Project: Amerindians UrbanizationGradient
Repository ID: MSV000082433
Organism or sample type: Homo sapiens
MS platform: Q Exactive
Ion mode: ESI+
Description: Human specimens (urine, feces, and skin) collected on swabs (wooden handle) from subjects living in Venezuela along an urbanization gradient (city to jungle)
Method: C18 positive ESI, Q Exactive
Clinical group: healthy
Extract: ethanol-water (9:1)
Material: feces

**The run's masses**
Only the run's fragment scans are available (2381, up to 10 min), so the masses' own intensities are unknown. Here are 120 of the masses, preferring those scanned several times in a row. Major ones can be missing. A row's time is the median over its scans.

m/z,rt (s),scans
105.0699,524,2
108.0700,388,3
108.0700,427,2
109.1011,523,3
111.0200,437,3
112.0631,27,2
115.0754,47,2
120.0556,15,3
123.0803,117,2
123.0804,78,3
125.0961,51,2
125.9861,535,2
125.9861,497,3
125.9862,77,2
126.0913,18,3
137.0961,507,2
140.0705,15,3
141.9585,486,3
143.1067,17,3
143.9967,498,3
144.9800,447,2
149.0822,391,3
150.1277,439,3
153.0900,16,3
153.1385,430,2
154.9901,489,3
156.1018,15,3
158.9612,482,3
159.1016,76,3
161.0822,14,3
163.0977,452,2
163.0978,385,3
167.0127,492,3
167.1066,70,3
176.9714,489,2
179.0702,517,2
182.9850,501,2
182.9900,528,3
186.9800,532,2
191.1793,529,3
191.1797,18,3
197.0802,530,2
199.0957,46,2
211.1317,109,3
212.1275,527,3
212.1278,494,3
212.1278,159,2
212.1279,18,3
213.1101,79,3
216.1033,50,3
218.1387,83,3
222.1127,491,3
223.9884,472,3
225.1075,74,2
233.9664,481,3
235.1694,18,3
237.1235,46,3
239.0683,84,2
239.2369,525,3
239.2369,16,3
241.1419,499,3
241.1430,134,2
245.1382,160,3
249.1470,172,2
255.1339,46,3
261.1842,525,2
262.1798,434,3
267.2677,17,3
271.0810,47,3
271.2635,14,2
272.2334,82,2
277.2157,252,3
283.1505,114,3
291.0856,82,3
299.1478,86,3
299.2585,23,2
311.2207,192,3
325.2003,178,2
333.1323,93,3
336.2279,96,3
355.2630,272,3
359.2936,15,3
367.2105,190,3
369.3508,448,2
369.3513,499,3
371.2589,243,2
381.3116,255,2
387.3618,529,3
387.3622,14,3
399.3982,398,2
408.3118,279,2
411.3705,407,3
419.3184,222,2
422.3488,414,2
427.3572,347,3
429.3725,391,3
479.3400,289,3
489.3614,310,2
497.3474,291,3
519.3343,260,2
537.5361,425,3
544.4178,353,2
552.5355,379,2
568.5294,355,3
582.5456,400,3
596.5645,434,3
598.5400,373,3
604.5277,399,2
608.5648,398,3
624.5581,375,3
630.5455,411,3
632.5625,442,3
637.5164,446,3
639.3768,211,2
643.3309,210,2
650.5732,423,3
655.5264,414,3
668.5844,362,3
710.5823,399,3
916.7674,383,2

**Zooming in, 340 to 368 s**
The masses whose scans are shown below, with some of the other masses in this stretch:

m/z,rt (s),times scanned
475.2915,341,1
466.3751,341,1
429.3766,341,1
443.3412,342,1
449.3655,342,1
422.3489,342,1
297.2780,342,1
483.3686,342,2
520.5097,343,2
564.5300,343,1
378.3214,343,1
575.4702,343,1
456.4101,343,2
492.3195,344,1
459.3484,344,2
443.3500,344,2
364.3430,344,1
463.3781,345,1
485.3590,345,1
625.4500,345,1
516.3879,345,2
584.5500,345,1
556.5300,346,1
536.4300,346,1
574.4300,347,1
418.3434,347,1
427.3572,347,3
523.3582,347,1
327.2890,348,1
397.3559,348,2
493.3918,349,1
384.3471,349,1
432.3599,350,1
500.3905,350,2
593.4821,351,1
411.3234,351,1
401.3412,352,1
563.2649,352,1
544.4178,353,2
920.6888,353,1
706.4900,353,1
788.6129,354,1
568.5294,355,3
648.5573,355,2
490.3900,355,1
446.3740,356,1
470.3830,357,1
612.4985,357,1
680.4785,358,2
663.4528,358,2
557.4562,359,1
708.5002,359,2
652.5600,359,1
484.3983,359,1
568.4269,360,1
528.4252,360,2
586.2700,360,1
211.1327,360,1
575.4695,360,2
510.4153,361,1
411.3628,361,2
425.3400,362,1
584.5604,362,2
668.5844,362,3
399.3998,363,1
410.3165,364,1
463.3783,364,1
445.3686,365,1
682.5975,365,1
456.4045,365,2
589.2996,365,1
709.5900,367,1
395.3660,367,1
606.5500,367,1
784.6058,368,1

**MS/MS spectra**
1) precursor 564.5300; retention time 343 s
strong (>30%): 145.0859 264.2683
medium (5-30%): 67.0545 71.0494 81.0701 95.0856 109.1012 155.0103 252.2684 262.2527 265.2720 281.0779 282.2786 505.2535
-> C36H70NO3+; most likely C36H69NO3 as [M+H]+. No structure assigned. Likely class: Sphingolipids.
Fragment ions: 282.2786 C18H36NO+ | 264.2683 C18H34N+ | 262.2527 C18H32N+ | 252.2684 C17H34N+ | 145.0859 C7H13O3+ | 109.1012 C8H13+ | 95.0856 C7H11+ | 81.0701 C6H9+ | 71.0494 C4H7O+ | 67.0545 C5H7+

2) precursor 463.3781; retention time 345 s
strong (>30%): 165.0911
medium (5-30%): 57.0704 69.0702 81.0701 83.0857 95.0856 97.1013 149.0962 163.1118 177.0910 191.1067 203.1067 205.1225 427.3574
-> Tentatively Cc1c(C)c2c(c(C)c1O)CCC(C)(CCCC(C)CCCC(C)(O)CCCC(C)(C)O)O2 or a related isomer (C29H50O4, [M+H]+). Likely class: Prenol lipids.
Fragment ions: 427.3574 C29H47O2+ (2 H2O lost) | 205.1225 C13H17O2+ | 203.1067 C13H15O2+ | 191.1067 C12H15O2+ | 177.0910 C11H13O2+ | 165.0911 C10H13O2+ | 163.1118 C11H15O+ | 149.0962 C10H13O+ | 97.1013 C7H13+ | 95.0856 C7H11+ | 83.0857 C6H11+ | 81.0701 C6H9+ | 69.0702 C5H9+ | 57.0704 C4H9+
Chance of each structure for C29H50O4 [M+H]+: Cc1c(C)c2c(c(C)c1O)CCC(C)(CCCC(C)CCCC(C)(O)CCCC(C)(C)O)O2: 15% | Cc1c(C)c2c(c(C)c1O)CCC(C)(CCCC(C)CC(O)CC(C)CCCC(C)(C)O)O2: 5% | none of these: 80%

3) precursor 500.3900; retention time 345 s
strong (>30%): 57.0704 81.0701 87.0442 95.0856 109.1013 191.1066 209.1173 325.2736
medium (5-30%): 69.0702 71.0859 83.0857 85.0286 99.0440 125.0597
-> By mass alone: 109.1013 C8H13+, 95.0856 C7H11+, 87.0442 C4H7O2+, 85.0286 C4H5O2+, 83.0857 C6H11+, 81.0701 C6H9+, 71.0859 C5H11+, 69.0702 C5H9+, 57.0704 C4H9+.

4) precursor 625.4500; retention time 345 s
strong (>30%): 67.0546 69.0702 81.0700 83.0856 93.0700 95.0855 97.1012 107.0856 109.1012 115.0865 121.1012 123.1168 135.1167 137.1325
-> Formula candidates: C32H65O11+ 0.09. By mass alone: 137.1325 C10H17+, 123.1168 C9H15+, 115.0865 C5H11N2O+, 109.1012 C8H13+, 107.0856 C8H11+, 97.1012 C7H13+, 95.0855 C7H11+, 93.0700 C7H9+, 83.0856 C6H11+, 81.0700 C6H9+, 69.0702 C5H9+, 67.0546 C5H7+.

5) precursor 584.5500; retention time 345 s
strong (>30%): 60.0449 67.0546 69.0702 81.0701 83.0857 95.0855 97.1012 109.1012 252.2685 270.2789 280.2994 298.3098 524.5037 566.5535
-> By mass alone: 109.1012 C8H13+, 97.1012 C7H13+, 95.0855 C7H11+, 83.0857 C6H11+, 81.0701 C6H9+, 69.0702 C5H9+, 67.0546 C5H7+, 60.0449 C2H6NO+.

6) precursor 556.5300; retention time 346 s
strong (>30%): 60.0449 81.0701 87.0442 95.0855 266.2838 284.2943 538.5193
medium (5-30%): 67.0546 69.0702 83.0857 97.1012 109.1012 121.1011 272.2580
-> C34H70NO4+; most likely C34H69NO4 as [M+H]+. No structure assigned.
Fragment ions: 538.5193 C34H68NO3+ (H2O lost) | 284.2943 C18H38NO+ | 272.2580 C16H34NO2+ | 266.2838 C18H36N+ | 109.1012 C8H13+ | 97.1012 C7H13+ | 95.0855 C7H11+ | 87.0442 C4H7O2+ | 83.0857 C6H11+ | 81.0701 C6H9+ | 69.0702 C5H9+ | 67.0546 C5H7+ | 60.0449 C2H6NO+

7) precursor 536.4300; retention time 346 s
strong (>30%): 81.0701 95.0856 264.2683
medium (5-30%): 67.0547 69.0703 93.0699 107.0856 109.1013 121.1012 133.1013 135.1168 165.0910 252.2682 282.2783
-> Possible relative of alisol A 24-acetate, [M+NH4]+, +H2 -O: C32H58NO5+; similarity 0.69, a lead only. Formula candidates: C32H58NO5+ 0.83. If right, neutral C32H54O5, [M+NH4]+. If C32H58NO5+: assigned ions: 282.2783 C18H36NO+, 264.2683 C18H34N+, 252.2682 C17H34N+, 165.0910 C10H13O2+, 109.1013 C8H13+, 107.0856 C8H11+, 95.0856 C7H11+, 93.0699 C7H9+, 81.0701 C6H9+, 69.0703 C5H9+, 67.0547 C5H7+.

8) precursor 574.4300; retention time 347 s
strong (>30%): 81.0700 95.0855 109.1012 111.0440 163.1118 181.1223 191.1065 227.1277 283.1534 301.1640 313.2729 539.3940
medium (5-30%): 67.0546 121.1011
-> Best ion formula, uncertain: C31H60NO8+.
Fragment ions: 539.3940 C31H55O7+ (H2O + NH3 lost) | 313.2729 C19H37O3+ | 301.1640 C15H25O6+ | 283.1534 C15H23O5+ | 227.1277 C12H19O4+ | 191.1065 C12H15O2+ | 181.1223 C11H17O2+ | 163.1118 C11H15O+ | 111.0440 C6H7O2+ | 109.1012 C8H13+ | 95.0855 C7H11+ | 81.0700 C6H9+ | 67.0546 C5H7+

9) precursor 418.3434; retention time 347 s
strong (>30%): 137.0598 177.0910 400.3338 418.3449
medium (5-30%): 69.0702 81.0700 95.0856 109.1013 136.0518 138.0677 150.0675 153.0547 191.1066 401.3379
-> Formula candidates: C25H44N3O2+ 0.84. If right, neutral C25H43N3O2, [M+H]+. If C25H44N3O2+: fragments: 400.3338 C25H42N3O+, 191.1066 C12H15O2+, 177.0910 C11H13O2+, 137.0598 C8H9O2+, 109.1013 C8H13+, 95.0856 C7H11+, 81.0700 C6H9+, 69.0702 C5H9+. Neutral losses: H2O to 400.3338.

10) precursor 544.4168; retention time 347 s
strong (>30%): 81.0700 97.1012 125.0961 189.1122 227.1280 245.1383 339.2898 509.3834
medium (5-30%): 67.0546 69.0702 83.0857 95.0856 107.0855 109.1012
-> Best ion formula, uncertain: C30H58NO7+.
Fragment ions: 509.3834 C30H53O6+ (H2O + NH3 lost) | 339.2898 C21H39O3+ | 245.1383 C12H21O5+ | 227.1280 C12H19O4+ | 189.1122 C9H17O4+ | 125.0961 C8H13O+ | 109.1012 C8H13+ | 107.0855 C8H11+ | 97.1012 C7H13+ | 95.0856 C7H11+ | 83.0857 C6H11+ | 81.0700 C6H9+ | 69.0702 C5H9+ | 67.0546 C5H7+

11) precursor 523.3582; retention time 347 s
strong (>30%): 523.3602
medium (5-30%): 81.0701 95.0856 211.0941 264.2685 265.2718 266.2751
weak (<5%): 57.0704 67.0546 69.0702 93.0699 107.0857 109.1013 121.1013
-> Best ion formula, uncertain: C28H52NaO7+. Likely class: Glycerolipids. A better scan would help confirm this.
Fragment ions: 523.3602 precursor | 211.0941 C9H16NaO4+ | 109.1013 C8H13+ | 107.0857 C8H11+ | 95.0856 C7H11+ | 93.0699 C7H9+ | 81.0701 C6H9+ | 69.0702 C5H9+ | 67.0546 C5H7+ | 57.0704 C4H9+

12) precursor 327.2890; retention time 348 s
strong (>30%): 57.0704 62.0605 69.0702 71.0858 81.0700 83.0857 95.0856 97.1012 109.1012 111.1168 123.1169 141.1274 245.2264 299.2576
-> Best ion formula, uncertain: C20H39O3+.
Fragment ions: 299.2576 C18H35O3+ (C2H4 lost) | 245.2264 C18H29+ | 141.1274 C9H17O+ | 123.1169 C9H15+ | 111.1168 C8H15+ | 109.1012 C8H13+ | 97.1012 C7H13+ | 95.0856 C7H11+ | 83.0857 C6H11+ | 81.0700 C6H9+ | 71.0858 C5H11+ | 69.0702 C5H9+ | 57.0704 C4H9+

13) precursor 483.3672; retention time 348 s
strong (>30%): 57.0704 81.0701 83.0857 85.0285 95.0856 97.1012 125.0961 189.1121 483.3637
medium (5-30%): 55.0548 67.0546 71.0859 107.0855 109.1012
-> Best ion formula, uncertain: C28H51O6+.
Fragment ions: 483.3637 precursor | 189.1121 C9H17O4+ | 125.0961 C8H13O+ | 109.1012 C8H13+ | 107.0855 C8H11+ | 97.1012 C7H13+ | 95.0856 C7H11+ | 85.0285 C4H5O2+ | 83.0857 C6H11+ | 81.0701 C6H9+ | 71.0859 C5H11+ | 67.0546 C5H7+ | 57.0704 C4H9+ | 55.0548 C4H7+

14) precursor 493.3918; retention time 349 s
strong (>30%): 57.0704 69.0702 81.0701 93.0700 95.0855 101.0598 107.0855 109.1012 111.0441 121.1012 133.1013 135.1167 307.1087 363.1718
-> By mass alone: 109.1012 C8H13+, 107.0855 C8H11+, 95.0855 C7H11+, 93.0700 C7H9+, 81.0701 C6H9+, 69.0702 C5H9+, 57.0704 C4H9+.

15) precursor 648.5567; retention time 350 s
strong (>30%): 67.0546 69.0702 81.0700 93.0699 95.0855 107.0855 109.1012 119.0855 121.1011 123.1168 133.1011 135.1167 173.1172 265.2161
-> Best ion formula, uncertain: C40H74NO5+.
Fragment ions: 265.2161 C17H29O2+ | 173.1172 C9H17O3+ | 123.1168 C9H15+ | 119.0855 C9H11+ | 109.1012 C8H13+ | 107.0855 C8H11+ | 95.0855 C7H11+ | 93.0699 C7H9+ | 81.0700 C6H9+ | 69.0702 C5H9+ | 67.0546 C5H7+

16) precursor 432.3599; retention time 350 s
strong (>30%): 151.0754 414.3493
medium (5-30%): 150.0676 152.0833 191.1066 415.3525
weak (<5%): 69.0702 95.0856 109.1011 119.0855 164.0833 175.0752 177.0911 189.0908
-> Formula candidates: C26H46N3O2+ 0.59. If right, neutral C26H45N3O2, [M+H]+. If C26H46N3O2+: assigned ions: 414.3493 C26H44N3O+, 191.1066 C12H15O2+, 151.0754 C9H11O2+, 119.0855 C9H11+. Neutral losses: H2O to 414.3493.

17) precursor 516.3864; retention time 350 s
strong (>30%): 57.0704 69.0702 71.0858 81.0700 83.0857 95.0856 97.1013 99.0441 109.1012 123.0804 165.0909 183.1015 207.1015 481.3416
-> C28H54NO7+; most likely C28H50O7 as [M+NH4]+. No structure assigned.
Fragment ions: 207.1015 C12H15O3+ | 183.1015 C10H15O3+ | 165.0909 C10H13O2+ | 123.0804 C8H11O+ | 109.1012 C8H13+ | 99.0441 C5H7O2+ | 97.1013 C7H13+ | 95.0856 C7H11+ | 83.0857 C6H11+ | 81.0700 C6H9+ | 71.0858 C5H11+ | 69.0702 C5H9+ | 57.0704 C4H9+

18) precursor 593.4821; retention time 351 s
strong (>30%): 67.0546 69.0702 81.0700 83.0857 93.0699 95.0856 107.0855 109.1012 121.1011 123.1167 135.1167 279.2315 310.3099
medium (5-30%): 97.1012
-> By mass alone: 123.1167 C9H15+, 109.1012 C8H13+, 107.0855 C8H11+, 97.1012 C7H13+, 95.0856 C7H11+, 93.0699 C7H9+, 83.0857 C6H11+, 81.0700 C6H9+, 69.0702 C5H9+, 67.0546 C5H7+.

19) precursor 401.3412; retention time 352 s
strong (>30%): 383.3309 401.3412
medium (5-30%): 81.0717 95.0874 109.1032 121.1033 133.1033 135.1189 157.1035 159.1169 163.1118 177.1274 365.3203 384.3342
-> C27H45O2+; most likely C27H44O2 as [M+H]+. No structure assigned. A better scan would help confirm this.
Fragment ions: 401.3412 precursor | 383.3309 C27H43O+ (H2O lost) | 365.3203 C27H41+ (2 H2O lost) | 177.1274 C12H17O+ | 163.1118 C11H15O+ | 159.1169 C12H15+

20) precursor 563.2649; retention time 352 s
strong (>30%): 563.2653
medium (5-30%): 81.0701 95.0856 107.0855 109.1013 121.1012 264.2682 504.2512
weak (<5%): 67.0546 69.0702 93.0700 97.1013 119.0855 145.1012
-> Formula candidates: C21H43N2O15+ 0.29. By mass alone: 145.1012 C11H13+, 119.0855 C9H11+, 109.1013 C8H13+, 107.0855 C8H11+, 97.1013 C7H13+, 95.0856 C7H11+, 93.0700 C7H9+, 81.0701 C6H9+, 69.0702 C5H9+, 67.0546 C5H7+.

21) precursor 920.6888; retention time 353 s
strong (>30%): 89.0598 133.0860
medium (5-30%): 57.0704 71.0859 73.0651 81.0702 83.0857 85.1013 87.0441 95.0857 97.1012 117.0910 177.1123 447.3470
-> Tentatively CCCCCCCCCCCCCCCCOCCOCCOCCOCCOCCOCCOCCOCCOCCOCCOCCOCCOCCOCCOCCO or a related isomer (C46H94O16, [M+NH4]+). A better scan would help confirm this.
Fragment ions: 447.3470 C28H47O4+ | 177.1123 C8H17O4+ | 117.0910 C6H13O2+ | 97.1012 C7H13+ | 95.0857 C7H11+ | 89.0598 C4H9O2+ | 87.0441 C4H7O2+ | 85.1013 C6H13+ | 83.0857 C6H11+ | 81.0702 C6H9+ | 73.0651 C4H9O+ | 71.0859 C5H11+ | 57.0704 C4H9+
Chance of each structure for C46H94O16 [M+NH4]+: CCCCCCCCCCCCCCCCOCCOCCOCCOCCOCCOCCOCCOCCOCCOCCOCCOCCOCCOCCOCCO: 30% | none of these: 70%

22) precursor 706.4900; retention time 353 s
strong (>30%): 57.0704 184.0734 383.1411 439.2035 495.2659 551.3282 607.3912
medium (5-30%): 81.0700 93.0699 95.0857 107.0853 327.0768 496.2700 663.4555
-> Formula candidates: C37H74NO7P2+ 0.12. By mass alone: 107.0853 C8H11+, 95.0857 C7H11+, 93.0699 C7H9+, 81.0700 C6H9+, 57.0704 C4H9+.

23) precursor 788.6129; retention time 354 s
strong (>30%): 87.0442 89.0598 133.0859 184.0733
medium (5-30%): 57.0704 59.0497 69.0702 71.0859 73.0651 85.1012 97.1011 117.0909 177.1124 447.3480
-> By mass alone: 97.1011 C7H13+, 89.0598 C4H9O2+, 87.0442 C4H7O2+, 85.1012 C6H13+, 73.0651 C4H9O+, 71.0859 C5H11+, 69.0702 C5H9+, 59.0497 C3H7O+, 57.0704 C4H9+. Often a marker: 89.0598 (polyethylene glycol unit); isomers are possible.

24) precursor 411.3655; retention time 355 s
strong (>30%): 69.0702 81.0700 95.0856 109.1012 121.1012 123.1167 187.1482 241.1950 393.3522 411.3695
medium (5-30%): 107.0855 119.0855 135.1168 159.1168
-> By mass alone: 159.1168 C12H15+, 123.1167 C9H15+, 119.0855 C9H11+, 109.1012 C8H13+, 107.0855 C8H11+, 95.0856 C7H11+, 81.0700 C6H9+, 69.0702 C5H9+.

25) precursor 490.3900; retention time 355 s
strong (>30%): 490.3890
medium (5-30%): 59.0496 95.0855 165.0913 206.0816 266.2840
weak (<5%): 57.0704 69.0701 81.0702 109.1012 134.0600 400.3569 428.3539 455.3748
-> Best ion formula, uncertain: C30H52NO4+.
Fragment ions: 490.3890 precursor | 455.3748 C30H49NO2+• | 428.3539 C28H46NO2+ (C2H6O2 lost) | 400.3569 C27H46NO+ (C3H6O3 lost) | 266.2840 C18H36N+ | 206.0816 C11H12NO3+ | 165.0913 C10H13O2+ | 134.0600 C8H8NO+ | 109.1012 C8H13+ | 95.0855 C7H11+ | 81.0702 C6H9+ | 69.0701 C5H9+ | 59.0496 C3H7O+ | 57.0704 C4H9+

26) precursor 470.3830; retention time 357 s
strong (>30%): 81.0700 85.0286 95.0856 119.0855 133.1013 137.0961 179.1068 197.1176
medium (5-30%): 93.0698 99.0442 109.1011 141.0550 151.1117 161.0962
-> Best ion formula, uncertain: C27H52NO5+. Another ion of the same compound would help confirm this.
Fragment ions: 197.1176 C11H17O3+ | 179.1068 C11H15O2+ | 161.0962 C11H13O+ | 151.1117 C10H15O+ | 141.0550 C7H9O3+ | 137.0961 C9H13O+ | 119.0855 C9H11+ | 109.1011 C8H13+ | 99.0442 C5H7O2+ | 95.0856 C7H11+ | 93.0698 C7H9+ | 85.0286 C4H5O2+ | 81.0700 C6H9+

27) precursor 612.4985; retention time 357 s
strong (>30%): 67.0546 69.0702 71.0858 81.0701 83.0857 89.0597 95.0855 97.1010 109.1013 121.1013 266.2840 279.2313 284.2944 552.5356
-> By mass alone: 109.1013 C8H13+, 97.1010 C7H13+, 95.0855 C7H11+, 89.0597 C4H9O2+, 83.0857 C6H11+, 81.0701 C6H9+, 71.0858 C5H11+, 69.0702 C5H9+, 67.0546 C5H7+. Often a marker: 89.0597 (polyethylene glycol unit); isomers are possible.

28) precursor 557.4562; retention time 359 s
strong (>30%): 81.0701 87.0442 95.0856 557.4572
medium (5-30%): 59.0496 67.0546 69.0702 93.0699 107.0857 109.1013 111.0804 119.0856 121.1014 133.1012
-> Best ion formula, uncertain: C36H61O4+. A better scan would help confirm this.
Fragment ions: 557.4572 precursor | 119.0856 C9H11+ | 111.0804 C7H11O+ | 109.1013 C8H13+ | 107.0857 C8H11+ | 95.0856 C7H11+ | 93.0699 C7H9+ | 87.0442 C4H7O2+ | 81.0701 C6H9+ | 69.0702 C5H9+ | 67.0546 C5H7+ | 59.0496 C3H7O+

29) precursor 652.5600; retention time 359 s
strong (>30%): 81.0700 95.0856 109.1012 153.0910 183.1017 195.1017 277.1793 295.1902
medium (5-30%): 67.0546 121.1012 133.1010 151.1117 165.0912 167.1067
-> Formula candidates: C38H74N3O5+ 0.09. By mass alone: 109.1012 C8H13+, 95.0856 C7H11+, 81.0700 C6H9+, 67.0546 C5H7+.

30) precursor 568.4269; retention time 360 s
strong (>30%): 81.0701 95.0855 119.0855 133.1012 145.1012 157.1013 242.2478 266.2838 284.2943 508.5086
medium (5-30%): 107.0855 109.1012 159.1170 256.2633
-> By mass alone: 159.1170 C12H15+, 157.1013 C12H13+, 145.1012 C11H13+, 119.0855 C9H11+, 109.1012 C8H13+, 107.0855 C8H11+, 95.0855 C7H11+, 81.0701 C6H9+.

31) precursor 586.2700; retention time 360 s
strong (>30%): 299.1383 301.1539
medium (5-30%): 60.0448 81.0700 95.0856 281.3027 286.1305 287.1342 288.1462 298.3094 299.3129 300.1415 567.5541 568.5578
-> By mass alone: 95.0856 C7H11+, 81.0700 C6H9+, 60.0448 C2H6NO+.

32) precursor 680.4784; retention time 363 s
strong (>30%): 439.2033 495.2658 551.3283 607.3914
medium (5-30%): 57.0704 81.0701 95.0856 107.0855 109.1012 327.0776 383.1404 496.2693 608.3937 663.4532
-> Likely Tris(2,4-di-tert-butylphenyl)phosphate, CC(C)(C)c1ccc(OP(=O)(Oc2ccc(C(C)(C)C)cc2C(C)(C)C)Oc2ccc(C(C)(C)C)cc2C(C)(C)C)c(C(C)(C)C)c1 (C42H63O4P, [M+NH4]+). Likely class: Organic phosphoric acids and derivatives.
Fragment ions: 663.4532 C42H64O4P+ (NH3 lost) | 607.3914 C38H56O4P+ (C4H11N lost) | 551.3283 C34H48O4P+ | 495.2658 C30H40O4P+ | 439.2033 C26H32O4P+ | 383.1404 C22H24O4P+ | 327.0776 C18H16O4P+ | 109.1012 C8H13+ | 107.0855 C8H11+ | 95.0856 C7H11+ | 81.0701 C6H9+ | 57.0704 C4H9+
Chance of each structure for C42H63O4P [M+NH4]+: Tris(2,4-di-tert-butylphenyl)phosphate, CC(C)(C)c1ccc(OP(=O)(Oc2ccc(C(C)(C)C)cc2C(C)(C)C)Oc2ccc(C(C)(C)C)cc2C(C)(C)C)c(C(C)(C)C)c1: 83% | none of these: 17%

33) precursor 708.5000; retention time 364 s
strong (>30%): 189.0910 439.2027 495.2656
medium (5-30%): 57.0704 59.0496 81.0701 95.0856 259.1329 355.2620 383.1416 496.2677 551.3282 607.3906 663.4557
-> Best ion formula, uncertain: C38H71NNaO9+. Another ion of the same compound would help confirm this.
Fragment ions: 259.1329 C16H19O3+ | 189.0910 C12H13O2+ | 95.0856 C7H11+ | 81.0701 C6H9+ | 59.0496 C3H7O+ | 57.0704 C4H9+

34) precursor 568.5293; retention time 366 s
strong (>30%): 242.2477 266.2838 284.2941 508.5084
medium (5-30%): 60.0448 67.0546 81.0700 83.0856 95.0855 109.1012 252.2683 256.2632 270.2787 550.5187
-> C35H70NO4+; most likely C35H69NO4 as [M+H]+. No structure assigned.
Fragment ions: 550.5187 C35H68NO3+ (H2O lost) | 508.5084 C33H66NO2+ (C2H4O2 lost) | 284.2941 C18H38NO+ | 270.2787 C17H36NO+ | 266.2838 C18H36N+ | 256.2632 C16H34NO+ | 252.2683 C17H34N+ | 242.2477 C15H32NO+ | 109.1012 C8H13+ | 95.0855 C7H11+ | 83.0856 C6H11+ | 81.0700 C6H9+ | 67.0546 C5H7+ | 60.0448 C2H6NO+

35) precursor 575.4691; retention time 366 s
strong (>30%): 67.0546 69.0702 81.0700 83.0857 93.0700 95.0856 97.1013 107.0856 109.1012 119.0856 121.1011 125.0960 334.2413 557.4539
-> By mass alone: 119.0856 C9H11+, 109.1012 C8H13+, 107.0856 C8H11+, 97.1013 C7H13+, 95.0856 C7H11+, 93.0700 C7H9+, 83.0857 C6H11+, 81.0700 C6H9+, 69.0702 C5H9+, 67.0546 C5H7+.

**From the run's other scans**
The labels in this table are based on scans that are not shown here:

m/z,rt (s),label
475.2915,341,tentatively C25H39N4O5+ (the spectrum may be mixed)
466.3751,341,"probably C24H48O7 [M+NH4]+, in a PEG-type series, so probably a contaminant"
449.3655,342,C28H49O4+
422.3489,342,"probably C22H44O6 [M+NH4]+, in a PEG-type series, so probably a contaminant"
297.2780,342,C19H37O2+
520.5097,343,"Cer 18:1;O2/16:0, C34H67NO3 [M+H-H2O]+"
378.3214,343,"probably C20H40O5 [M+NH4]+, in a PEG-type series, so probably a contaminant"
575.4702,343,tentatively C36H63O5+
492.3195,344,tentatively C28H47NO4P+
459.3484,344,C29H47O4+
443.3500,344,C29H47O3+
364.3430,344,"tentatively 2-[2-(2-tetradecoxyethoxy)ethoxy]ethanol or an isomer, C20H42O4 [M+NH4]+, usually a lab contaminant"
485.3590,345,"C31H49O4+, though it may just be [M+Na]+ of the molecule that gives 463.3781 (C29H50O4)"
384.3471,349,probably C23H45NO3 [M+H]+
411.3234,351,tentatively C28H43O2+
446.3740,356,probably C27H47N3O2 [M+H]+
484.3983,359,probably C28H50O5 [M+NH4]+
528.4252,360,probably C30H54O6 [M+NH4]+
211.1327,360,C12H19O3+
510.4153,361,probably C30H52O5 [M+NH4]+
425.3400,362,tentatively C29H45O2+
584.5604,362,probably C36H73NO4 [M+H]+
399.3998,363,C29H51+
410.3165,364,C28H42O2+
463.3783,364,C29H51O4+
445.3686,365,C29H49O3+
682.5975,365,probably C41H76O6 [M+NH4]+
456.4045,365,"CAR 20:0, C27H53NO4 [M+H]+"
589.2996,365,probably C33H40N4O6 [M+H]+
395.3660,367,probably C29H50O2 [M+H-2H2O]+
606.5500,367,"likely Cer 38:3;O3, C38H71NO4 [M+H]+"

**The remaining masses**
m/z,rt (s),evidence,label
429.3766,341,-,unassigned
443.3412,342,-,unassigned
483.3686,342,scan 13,tentatively C28H51O6+
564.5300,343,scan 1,probably C36H69NO3 [M+H]+
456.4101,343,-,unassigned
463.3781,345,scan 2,"tentatively Cc1c(C)c2c(c(C)c1O)CCC(C)(CCCC(C)CCCC(C)(O)CCCC(C)(C)O)O2 or an isomer, C29H50O4 [M+H]+"
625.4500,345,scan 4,unassigned
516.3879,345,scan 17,probably C28H50O7 [M+NH4]+
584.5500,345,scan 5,unassigned
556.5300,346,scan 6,probably C34H69NO4 [M+H]+
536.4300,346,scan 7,unassigned
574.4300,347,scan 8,tentatively C31H60NO8+
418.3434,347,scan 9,unassigned
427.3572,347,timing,probably [M+H-2H2O]+ of the molecule that gives 463.3781 (C29H50O4)
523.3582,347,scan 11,tentatively C28H52NaO7+
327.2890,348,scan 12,tentatively C20H39O3+
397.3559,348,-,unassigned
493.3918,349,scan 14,unassigned
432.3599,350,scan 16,unassigned
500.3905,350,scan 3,unassigned
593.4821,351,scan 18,unassigned
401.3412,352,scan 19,probably C27H44O2 [M+H]+
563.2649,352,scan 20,unassigned
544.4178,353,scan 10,tentatively C30H58NO7+
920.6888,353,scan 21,"tentatively CCCCCCCCCCCCCCCCOCCOCCOCCOCCOCCOCCOCCOCCOCCOCCOCCOCCOCCOCCOCCO or an isomer, C46H94O16 [M+NH4]+, usually a lab contaminant"
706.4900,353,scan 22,unassigned
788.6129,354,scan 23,unassigned
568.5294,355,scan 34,probably C35H69NO4 [M+H]+
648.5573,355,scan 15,tentatively C40H74NO5+
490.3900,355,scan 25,tentatively C30H52NO4+
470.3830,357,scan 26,tentatively C27H52NO5+
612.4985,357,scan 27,unassigned
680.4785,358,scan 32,"likely Tris(2,4-di-tert-butylphenyl)phosphate, C42H63O4P [M+NH4]+, usually a lab contaminant"
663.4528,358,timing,"probably [M+H]+ of the molecule that gives 680.4785 (likely Tris(2,4-di-tert-butylphenyl)phosphate), usually a lab contaminant"
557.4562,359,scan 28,tentatively C36H61O4+
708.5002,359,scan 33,tentatively C38H71NNaO9+
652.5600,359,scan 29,unassigned
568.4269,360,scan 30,unassigned
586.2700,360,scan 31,unassigned
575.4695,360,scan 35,unassigned
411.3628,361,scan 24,unassigned
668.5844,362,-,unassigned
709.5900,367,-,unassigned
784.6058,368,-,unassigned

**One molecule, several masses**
- At 345 s, 2 masses probably come from one molecule, tentatively Cc1c(C)c2c(c(C)c1O)CCC(C)(CCCC(C)CCCC(C)(O)CCCC(C)(C)O)O2 or an isomer (C29H50O4): 463.3781 [M+H]+ and 427.3572 [M+H-2H2O]+.
- At 358 s, 2 masses probably come from one molecule, likely Tris(2,4-di-tert-butylphenyl)phosphate (C42H63O4P), usually a lab contaminant: 680.4785 [M+NH4]+ and 663.4528 [M+H]+.